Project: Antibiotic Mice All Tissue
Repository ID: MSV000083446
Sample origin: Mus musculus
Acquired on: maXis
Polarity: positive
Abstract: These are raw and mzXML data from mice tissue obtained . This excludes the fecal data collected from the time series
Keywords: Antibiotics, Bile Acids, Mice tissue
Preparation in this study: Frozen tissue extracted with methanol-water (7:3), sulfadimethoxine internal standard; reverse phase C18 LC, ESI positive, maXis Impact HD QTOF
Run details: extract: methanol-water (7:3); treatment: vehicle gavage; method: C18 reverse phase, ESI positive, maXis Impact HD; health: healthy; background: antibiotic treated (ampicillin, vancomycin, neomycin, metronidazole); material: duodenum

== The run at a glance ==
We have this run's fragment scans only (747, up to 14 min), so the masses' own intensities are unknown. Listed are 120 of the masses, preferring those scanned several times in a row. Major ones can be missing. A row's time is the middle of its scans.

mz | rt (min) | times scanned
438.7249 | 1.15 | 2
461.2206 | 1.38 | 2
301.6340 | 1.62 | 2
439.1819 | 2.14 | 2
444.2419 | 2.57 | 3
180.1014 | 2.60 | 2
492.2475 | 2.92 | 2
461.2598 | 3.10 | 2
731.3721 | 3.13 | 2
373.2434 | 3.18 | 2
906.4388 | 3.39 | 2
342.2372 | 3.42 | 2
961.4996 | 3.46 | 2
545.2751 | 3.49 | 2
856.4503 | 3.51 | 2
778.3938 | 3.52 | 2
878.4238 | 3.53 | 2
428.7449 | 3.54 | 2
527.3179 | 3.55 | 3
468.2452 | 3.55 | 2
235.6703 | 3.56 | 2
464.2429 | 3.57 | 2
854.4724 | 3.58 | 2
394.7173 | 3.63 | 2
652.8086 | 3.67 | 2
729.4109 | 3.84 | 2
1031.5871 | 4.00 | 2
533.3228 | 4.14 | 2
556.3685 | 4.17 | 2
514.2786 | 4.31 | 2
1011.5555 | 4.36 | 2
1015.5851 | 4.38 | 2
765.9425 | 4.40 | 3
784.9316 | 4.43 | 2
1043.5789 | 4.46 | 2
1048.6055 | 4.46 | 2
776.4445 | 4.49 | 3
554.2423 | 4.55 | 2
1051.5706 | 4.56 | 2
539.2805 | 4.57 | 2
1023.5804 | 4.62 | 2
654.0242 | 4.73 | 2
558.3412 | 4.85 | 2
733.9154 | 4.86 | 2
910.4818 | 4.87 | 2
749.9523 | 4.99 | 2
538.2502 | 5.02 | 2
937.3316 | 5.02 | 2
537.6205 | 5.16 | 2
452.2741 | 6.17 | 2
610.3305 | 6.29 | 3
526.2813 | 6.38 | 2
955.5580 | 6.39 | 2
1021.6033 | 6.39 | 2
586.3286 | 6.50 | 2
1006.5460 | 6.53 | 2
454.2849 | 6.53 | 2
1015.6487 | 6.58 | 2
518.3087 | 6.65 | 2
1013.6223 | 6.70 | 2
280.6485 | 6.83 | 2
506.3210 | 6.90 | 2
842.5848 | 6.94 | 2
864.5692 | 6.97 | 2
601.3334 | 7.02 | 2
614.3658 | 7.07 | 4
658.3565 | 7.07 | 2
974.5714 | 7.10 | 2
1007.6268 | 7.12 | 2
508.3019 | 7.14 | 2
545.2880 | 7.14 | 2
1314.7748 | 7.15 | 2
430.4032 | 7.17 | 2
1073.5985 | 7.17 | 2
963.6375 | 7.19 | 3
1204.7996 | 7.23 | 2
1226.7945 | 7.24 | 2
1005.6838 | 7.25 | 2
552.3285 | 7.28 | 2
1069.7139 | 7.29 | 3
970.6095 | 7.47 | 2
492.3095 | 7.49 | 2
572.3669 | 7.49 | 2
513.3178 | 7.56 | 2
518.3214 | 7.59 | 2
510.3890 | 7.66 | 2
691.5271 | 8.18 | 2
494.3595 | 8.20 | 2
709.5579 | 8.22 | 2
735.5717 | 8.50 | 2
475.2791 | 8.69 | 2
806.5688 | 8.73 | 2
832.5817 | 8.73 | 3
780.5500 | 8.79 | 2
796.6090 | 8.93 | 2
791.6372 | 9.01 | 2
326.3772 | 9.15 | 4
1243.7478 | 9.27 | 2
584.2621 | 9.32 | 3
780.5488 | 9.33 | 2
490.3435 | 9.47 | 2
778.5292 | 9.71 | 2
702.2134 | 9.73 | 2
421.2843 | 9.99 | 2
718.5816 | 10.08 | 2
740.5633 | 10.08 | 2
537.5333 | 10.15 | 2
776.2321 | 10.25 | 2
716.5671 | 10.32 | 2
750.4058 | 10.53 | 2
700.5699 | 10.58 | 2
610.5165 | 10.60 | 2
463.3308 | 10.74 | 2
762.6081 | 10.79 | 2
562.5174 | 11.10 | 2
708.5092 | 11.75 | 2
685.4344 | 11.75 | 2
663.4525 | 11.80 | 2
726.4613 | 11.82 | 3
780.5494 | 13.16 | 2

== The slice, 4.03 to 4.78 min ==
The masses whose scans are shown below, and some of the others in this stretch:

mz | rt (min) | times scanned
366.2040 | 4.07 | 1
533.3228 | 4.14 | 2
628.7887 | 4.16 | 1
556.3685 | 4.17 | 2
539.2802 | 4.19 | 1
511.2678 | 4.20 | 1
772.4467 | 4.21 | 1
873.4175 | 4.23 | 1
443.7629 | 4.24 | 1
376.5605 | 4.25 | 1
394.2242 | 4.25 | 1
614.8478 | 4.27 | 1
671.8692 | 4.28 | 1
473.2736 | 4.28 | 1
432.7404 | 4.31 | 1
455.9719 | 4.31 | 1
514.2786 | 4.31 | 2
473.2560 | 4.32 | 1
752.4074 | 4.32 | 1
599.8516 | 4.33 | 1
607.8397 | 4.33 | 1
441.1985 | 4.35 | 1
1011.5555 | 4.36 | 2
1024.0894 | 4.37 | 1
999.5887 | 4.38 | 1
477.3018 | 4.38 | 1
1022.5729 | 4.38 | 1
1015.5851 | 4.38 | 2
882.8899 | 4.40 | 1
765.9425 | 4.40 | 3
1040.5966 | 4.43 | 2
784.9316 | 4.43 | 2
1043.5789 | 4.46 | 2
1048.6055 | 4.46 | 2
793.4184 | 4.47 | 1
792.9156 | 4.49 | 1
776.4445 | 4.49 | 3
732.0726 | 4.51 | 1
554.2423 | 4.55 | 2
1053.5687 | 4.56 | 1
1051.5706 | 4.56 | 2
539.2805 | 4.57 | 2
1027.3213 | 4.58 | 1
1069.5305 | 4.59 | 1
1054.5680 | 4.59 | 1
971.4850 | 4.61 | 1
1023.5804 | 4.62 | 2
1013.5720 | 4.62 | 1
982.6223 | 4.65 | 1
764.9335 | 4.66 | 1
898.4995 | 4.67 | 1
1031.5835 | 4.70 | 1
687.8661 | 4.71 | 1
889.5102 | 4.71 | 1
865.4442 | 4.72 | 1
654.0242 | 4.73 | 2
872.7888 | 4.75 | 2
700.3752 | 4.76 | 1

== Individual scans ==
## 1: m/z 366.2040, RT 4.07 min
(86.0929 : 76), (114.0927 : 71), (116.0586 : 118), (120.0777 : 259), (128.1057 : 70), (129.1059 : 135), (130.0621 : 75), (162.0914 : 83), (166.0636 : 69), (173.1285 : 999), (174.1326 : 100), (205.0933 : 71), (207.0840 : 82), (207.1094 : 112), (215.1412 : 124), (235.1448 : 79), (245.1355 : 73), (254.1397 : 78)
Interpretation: Ion formula probably C18H28N3O5+. This spectrum alone may not be enough to confirm it. (p = 0.63).
Peak assignments: 254.1397 C13H20NO4+ | 235.1448 C13H19N2O2+ | 173.1285 C8H17N2O2+ | 166.0636 C12H8N+ | 162.0914 C10H12NO+ | 128.1057 C7H14NO+

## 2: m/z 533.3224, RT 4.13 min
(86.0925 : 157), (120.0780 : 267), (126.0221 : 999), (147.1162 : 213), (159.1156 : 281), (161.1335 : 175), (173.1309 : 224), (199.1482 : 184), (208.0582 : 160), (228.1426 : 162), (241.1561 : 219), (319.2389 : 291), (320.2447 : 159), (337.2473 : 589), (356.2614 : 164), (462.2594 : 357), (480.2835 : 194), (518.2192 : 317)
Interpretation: Tentatively Taurocholic acid, CC(CCC(=O)NCCS(=O)(=O)O)C1CCC2C3C(O)CC4CC(O)CCC4(C)C3CC(O)C12C or a related isomer (C26H45NO7S, [M+NH4]+). (p = 0.56). Likely class: Steroids and steroid derivatives.
Peak assignments: 356.2614 C20H38NO2S+ | 337.2473 C19H33N2O3+ | 228.1426 C12H22NOS+ | 208.0582 C10H10NO4+ | 199.1482 C15H19+ | 173.1309 C13H17+ | 159.1156 C12H15+ | 147.1162 C11H15+ | 126.0221 C2H8NO3S+

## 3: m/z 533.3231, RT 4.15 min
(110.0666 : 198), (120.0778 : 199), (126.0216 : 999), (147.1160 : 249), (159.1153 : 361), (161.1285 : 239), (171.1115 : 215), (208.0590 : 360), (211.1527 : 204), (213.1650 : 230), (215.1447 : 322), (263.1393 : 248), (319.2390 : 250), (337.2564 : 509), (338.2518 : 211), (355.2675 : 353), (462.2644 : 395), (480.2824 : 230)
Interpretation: Tentatively Taurocholic acid, CC(CCC(=O)NCCS(=O)(=O)O)C1CCC2C3C(O)CC4CC(O)CCC4(C)C3CC(O)C12C or a related isomer (C26H45NO7S, [M+NH4]+). (p = 0.60). Likely class: Steroids and steroid derivatives.
Peak assignments: 462.2644 C26H40NO4S+ | 355.2675 C21H39O2S+ | 263.1393 C14H19N2O3+ | 215.1447 C12H23OS+ | 211.1527 C13H23S+ | 208.0590 C10H10NO4+ | 171.1115 C8H15N2O2+ | 161.1285 C7H17N2O2+ | 159.1153 C12H15+ | 147.1160 C11H15+ | 126.0216 C2H8NO3S+

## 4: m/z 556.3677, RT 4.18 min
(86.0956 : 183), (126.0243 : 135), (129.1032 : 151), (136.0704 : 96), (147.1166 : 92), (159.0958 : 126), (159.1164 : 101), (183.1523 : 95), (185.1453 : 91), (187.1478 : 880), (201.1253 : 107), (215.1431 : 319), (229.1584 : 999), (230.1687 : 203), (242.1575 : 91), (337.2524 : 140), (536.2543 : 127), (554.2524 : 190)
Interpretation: Ion C27H50N5O7+, likely [M+H]+ of C27H49N5O7; structure open. (p = 0.92). Likely class: Polypeptides. This scan alone may not settle the call.
Peak assignments: 337.2524 C24H33O+ | 229.1584 C16H21O+ | 215.1431 C15H19O+ | 187.1478 C14H19+ | 159.1164 C12H15+ | 147.1166 C11H15+ | 136.0704 C3H10N3O3+ | 129.1032 C6H13N2O+ | 86.0956 C5H12N+

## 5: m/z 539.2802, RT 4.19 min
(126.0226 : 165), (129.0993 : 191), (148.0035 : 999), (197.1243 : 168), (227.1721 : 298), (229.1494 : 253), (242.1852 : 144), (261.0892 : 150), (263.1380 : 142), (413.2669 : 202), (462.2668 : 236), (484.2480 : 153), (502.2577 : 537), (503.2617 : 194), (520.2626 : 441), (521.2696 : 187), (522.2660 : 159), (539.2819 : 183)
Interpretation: Ion formula probably C26H45NNaO7S+. The selected precursor is its M+1 isotope peak. (p = 0.57)

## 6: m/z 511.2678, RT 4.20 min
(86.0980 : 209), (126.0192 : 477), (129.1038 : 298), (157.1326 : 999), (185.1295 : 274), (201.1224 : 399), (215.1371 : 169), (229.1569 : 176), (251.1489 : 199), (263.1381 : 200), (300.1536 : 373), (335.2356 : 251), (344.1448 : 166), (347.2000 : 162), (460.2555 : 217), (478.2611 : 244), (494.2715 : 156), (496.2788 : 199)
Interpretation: Precursor loses C6H8O6 to 335.2356. Low-mass fragments fit 126.0192 C5H4NO3+.

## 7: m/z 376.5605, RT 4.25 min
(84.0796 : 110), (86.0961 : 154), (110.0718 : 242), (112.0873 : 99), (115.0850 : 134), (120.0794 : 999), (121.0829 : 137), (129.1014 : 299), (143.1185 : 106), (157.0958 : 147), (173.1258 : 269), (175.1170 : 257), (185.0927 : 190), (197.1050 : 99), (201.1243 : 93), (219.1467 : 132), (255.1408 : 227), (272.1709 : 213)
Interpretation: Low-mass fragments fit 143.1185 C7H15N2O+, 115.0850 C5H11N2O+, 86.0961 C5H12N+, 84.0796 C5H10N+.

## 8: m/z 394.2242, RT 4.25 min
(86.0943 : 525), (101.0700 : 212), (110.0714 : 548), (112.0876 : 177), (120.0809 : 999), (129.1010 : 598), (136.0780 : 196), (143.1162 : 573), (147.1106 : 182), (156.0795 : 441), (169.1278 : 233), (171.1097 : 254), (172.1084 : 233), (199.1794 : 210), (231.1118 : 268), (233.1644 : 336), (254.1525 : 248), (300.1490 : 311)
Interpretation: Low-mass fragments fit 120.0809 C8H10N+, 101.0700 C4H9N2O+. Formula candidates: C22H28N5O2+, score 0.10.

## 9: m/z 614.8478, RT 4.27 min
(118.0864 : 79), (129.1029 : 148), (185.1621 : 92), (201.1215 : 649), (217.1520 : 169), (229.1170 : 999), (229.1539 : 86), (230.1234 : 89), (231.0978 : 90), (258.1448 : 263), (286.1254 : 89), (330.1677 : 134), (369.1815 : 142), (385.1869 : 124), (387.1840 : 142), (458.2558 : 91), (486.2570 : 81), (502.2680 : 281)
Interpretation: Low-mass fragments fit 129.1029 C6H13N2O+, 118.0864 C5H12NO2+.

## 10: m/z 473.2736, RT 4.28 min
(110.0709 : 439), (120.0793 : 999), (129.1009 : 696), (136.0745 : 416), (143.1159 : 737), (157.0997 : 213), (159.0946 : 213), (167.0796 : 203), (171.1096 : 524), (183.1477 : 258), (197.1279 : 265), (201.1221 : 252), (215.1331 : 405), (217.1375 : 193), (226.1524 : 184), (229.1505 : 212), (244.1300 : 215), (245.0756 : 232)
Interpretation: Unknown.

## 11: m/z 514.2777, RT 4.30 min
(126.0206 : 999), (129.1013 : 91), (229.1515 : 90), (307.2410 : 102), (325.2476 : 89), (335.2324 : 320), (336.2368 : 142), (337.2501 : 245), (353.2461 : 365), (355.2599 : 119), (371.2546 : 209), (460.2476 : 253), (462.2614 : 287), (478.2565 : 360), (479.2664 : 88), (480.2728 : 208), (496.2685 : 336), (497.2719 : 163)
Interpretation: Ion formula probably C26H44NO7S+. (p = 0.84). Likely class: Steroids and steroid derivatives. This scan alone may not settle the call.
Peak assignments: 496.2685 C26H42NO6S+ (loss of H2O) | 478.2565 C26H40NO5S+ (loss of 2 H2O) | 371.2546 C24H35O3+ | 355.2599 C24H35O2+ | 353.2461 C24H33O2+ | 337.2501 C24H33O+ | 307.2410 C23H31+ | 126.0206 C2H8NO3S+

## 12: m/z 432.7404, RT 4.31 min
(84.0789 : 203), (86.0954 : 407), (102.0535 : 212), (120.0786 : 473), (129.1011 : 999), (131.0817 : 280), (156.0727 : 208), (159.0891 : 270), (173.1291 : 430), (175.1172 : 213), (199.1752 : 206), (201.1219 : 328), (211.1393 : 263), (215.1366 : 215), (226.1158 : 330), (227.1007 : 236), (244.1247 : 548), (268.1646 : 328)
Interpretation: Low-mass fragments fit 102.0535 C4H8NO2+, 86.0954 C5H12N+.

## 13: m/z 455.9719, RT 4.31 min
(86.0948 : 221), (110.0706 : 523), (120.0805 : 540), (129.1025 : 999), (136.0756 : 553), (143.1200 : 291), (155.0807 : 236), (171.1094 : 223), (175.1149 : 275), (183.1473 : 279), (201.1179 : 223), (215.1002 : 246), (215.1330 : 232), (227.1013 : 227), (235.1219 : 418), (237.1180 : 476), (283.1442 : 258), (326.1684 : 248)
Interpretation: Low-mass fragments fit 120.0805 C8H10N+, 86.0948 C5H12N+.

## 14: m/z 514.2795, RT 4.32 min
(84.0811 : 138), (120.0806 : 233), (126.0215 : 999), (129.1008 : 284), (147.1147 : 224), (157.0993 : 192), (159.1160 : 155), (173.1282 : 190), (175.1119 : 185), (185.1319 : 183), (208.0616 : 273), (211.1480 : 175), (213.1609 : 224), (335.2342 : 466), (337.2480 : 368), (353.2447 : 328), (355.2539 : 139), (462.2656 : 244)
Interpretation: Ion C26H44NO7S+, likely [M+H]+ of C26H43NO7S; structure open. (p = 0.75). Likely class: Steroids and steroid derivatives.
Peak assignments: 353.2447 C24H33O2+ | 335.2342 C24H31O+ | 211.1480 C16H19+ | 185.1319 C14H17+ | 175.1119 C12H15O+ | 159.1160 C12H15+ | 157.0993 C12H13+ | 126.0215 C2H8NO3S+ | 120.0806 C8H10N+ | 84.0811 C5H10N+
Chance of each structure for C26H43NO7S [M+H]+: 7-oxo-taurodeoxycholate, CC(CCC(=O)NCCS(=O)(=O)O)C1CCC2C3C(=O)CC4CC(O)CCC4(C)C3CC(O)C12C: 11% | CC(CCC(=O)NCCS(=O)(=O)O)C1CCC2C3C(=O)C(O)C4CC(O)CCC4(C)C3CCC12C (in silico): 6% | something else: 83%

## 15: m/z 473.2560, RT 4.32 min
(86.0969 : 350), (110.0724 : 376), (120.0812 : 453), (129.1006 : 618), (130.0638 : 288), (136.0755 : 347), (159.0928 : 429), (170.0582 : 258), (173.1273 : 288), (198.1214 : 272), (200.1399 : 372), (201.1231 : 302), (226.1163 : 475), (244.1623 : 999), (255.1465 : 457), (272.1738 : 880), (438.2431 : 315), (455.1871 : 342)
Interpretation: Low-mass fragments fit 120.0812 C8H10N+, 86.0969 C5H12N+.

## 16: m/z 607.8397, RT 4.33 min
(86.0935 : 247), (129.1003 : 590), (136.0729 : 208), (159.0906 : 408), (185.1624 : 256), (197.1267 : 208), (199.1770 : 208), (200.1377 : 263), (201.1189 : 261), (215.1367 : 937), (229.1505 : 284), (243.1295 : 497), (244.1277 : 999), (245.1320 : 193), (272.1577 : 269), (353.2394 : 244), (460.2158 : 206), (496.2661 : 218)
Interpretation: No annotation.

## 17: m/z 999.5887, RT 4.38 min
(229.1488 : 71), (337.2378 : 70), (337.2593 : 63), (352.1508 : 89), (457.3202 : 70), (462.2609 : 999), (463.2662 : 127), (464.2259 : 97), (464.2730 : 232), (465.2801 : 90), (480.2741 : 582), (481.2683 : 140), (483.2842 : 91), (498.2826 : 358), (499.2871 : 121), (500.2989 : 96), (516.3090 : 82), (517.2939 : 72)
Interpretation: Ion formula probably C52H80N8NaO10+. This ion alone may not settle the call. (p = 0.62)

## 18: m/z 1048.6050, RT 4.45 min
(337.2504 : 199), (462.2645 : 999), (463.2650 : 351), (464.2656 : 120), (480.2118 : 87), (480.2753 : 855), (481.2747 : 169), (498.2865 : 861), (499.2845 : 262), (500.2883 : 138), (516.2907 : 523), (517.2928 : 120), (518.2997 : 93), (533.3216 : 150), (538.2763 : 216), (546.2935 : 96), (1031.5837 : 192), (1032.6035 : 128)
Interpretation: Ion formula probably C52H94N3O14S2+. This ion alone may not settle the call. (p = 0.83).
Peak assignments: 1031.5837 C52H91N2O14S2+ (loss of NH3)

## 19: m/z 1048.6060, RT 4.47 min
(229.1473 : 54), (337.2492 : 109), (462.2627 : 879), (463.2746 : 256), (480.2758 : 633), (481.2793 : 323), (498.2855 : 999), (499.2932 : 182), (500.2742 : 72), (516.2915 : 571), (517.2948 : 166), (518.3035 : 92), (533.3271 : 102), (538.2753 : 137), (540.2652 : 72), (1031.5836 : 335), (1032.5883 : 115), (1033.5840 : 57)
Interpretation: Ion formula probably C52H94N3O14S2+. This ion alone may not settle the call. (p = 0.86).
Peak assignments: 1031.5836 C52H91N2O14S2+ (loss of NH3)

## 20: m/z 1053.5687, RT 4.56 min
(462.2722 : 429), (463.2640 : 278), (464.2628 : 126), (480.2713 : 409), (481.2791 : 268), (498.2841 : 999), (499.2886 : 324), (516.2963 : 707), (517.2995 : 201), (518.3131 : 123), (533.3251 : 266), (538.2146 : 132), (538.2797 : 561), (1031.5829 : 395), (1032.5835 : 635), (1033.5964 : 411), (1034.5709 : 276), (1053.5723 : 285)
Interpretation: Ion formula C52H90N2NaO14S2+; adduct and structure open.

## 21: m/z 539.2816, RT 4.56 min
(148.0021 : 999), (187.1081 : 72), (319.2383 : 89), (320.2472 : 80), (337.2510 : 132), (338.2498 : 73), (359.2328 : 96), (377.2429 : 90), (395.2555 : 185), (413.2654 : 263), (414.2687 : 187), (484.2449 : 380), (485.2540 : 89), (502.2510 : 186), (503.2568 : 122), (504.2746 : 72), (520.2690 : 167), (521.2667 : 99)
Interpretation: [M+Na]+ of C26H45NO7S; probably Taurocholic acid, CC(CCC(=O)NCCS(=O)(=O)O)C1CCC2C3C(O)CC4CC(O)CCC4(C)C3CC(O)C12C or a near isomer. The selected precursor is its M+1 isotope peak. (p = 0.78)

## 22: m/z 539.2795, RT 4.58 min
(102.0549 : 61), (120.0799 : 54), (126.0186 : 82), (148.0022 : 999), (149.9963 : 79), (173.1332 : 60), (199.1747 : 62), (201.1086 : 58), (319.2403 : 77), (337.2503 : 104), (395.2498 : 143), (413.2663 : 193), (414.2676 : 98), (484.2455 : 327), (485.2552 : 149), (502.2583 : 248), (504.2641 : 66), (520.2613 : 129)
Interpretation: Tentatively Taurocholic acid, CC(CCC(=O)NCCS(=O)(=O)O)C1CCC2C3C(O)CC4CC(O)CCC4(C)C3CC(O)C12C or a related isomer (C26H45NO7S, [M+Na]+). The selected precursor is its M+1 isotope peak. (p = 0.69)

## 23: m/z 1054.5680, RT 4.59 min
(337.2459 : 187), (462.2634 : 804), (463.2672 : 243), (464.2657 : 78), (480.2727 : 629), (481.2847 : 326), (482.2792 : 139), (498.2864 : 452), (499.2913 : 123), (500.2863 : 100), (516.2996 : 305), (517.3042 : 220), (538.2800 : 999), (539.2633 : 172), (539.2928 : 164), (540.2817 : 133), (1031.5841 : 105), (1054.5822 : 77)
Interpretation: Ion formula C52H90N2NaO14S2+; adduct and structure open. The selected precursor is its M+1 isotope peak. (p = 0.98)

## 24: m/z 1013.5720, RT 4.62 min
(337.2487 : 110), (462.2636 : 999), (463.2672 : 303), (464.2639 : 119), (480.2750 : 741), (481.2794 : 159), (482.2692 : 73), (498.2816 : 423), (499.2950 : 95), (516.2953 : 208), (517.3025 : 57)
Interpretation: Ion formula probably C52H89N2O13S2+. This ion alone may not settle the call. (p = 0.80)

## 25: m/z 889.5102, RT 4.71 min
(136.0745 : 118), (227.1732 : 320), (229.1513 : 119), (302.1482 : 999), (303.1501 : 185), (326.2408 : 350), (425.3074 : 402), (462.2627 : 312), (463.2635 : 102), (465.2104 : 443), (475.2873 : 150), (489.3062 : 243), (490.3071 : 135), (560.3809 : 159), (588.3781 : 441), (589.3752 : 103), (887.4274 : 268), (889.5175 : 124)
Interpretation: Tentatively CC(C)CC(N)C(=O)NC(CC(C)C)C(=O)NC(C(=O)NC(C(=O)NC(Cc1ccc(O)cc1)C(=O)N1CCCC1C(=O)NC(Cc1c[nH]c2ccccc12)C(=O)O)C(C)C)C(C)C or a related isomer (C47H68N8O9, [M+H]+). (p = 0.62). Likely class: Polypeptides.
Peak assignments: 889.5175 precursor | 302.1482 C16H20N3O3+ | 136.0745 C8H10NO+

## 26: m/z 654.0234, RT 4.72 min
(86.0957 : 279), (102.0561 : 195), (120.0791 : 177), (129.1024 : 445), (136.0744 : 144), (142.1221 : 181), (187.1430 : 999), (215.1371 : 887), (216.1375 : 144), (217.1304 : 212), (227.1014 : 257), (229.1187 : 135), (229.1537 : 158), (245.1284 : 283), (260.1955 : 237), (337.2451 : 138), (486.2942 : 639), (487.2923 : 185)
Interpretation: Low-mass fragments fit 102.0561 C4H8NO2+, 86.0957 C5H12N+.

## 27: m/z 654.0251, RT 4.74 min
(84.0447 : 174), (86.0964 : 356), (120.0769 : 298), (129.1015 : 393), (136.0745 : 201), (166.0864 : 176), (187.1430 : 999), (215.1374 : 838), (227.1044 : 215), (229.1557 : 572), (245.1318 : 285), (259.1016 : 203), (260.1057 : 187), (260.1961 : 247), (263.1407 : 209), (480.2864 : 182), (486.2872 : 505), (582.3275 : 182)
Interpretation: Low-mass fragments fit 86.0964 C5H12N+, 84.0447 C4H6NO+.

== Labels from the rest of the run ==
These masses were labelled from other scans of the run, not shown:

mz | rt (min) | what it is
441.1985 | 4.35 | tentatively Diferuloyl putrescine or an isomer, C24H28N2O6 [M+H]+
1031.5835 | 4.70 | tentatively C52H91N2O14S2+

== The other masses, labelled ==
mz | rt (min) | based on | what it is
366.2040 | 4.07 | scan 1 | tentatively C18H28N3O5+
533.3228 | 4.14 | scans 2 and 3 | tentatively Taurocholic acid or an isomer, C26H45NO7S [M+NH4]+
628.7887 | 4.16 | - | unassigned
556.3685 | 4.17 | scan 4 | probably C27H49N5O7 [M+H]+
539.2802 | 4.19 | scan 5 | perhaps an isotope peak of C26H45NNaO7S+
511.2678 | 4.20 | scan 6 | unassigned
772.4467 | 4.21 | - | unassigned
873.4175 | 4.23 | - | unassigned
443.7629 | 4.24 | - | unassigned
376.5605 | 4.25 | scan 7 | unassigned
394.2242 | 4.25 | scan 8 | unassigned
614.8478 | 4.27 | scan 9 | unassigned
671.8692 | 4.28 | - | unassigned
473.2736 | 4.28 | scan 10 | unassigned
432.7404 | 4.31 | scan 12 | unassigned
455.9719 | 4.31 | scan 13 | unassigned
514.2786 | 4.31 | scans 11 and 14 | probably C26H43NO7S [M+H]+
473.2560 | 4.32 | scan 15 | unassigned
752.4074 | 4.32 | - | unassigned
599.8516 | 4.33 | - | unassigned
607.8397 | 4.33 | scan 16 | unassigned
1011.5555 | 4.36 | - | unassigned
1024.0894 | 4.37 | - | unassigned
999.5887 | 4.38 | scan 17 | tentatively C52H80N8NaO10+
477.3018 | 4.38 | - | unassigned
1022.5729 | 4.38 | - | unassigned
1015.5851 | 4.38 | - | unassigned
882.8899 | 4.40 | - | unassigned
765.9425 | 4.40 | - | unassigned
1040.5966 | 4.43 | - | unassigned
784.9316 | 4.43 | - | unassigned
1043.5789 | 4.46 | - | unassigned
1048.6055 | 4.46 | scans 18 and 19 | tentatively C52H94N3O14S2+
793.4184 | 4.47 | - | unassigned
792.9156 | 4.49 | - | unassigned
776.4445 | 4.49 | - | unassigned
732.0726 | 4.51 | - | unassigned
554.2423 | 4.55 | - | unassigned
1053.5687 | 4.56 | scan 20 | probably C52H90N2NaO14S2+
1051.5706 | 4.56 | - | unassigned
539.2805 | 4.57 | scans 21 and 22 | perhaps an isotope peak of C26H45NNaO7S+
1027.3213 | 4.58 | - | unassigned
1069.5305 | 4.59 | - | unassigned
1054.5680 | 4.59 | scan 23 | perhaps an isotope peak of C52H90N2NaO14S2+
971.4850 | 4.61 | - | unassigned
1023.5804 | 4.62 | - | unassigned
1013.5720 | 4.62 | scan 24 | tentatively C52H89N2O13S2+
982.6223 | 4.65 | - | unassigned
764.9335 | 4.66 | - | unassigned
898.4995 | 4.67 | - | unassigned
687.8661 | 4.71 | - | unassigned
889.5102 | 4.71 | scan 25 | tentatively CC(C)CC(N)C(=O)NC(CC(C)C)C(=O)NC(C(=O)NC(C(=O)NC(Cc1ccc(O)cc1)C(=O)N1CCCC1C(=O)NC(Cc1c[nH]c2ccccc12)C(=O)O)C(C)C)C(C)C or an isomer, C47H68N8O9 [M+H]+
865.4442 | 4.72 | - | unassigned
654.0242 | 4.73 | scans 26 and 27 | unassigned
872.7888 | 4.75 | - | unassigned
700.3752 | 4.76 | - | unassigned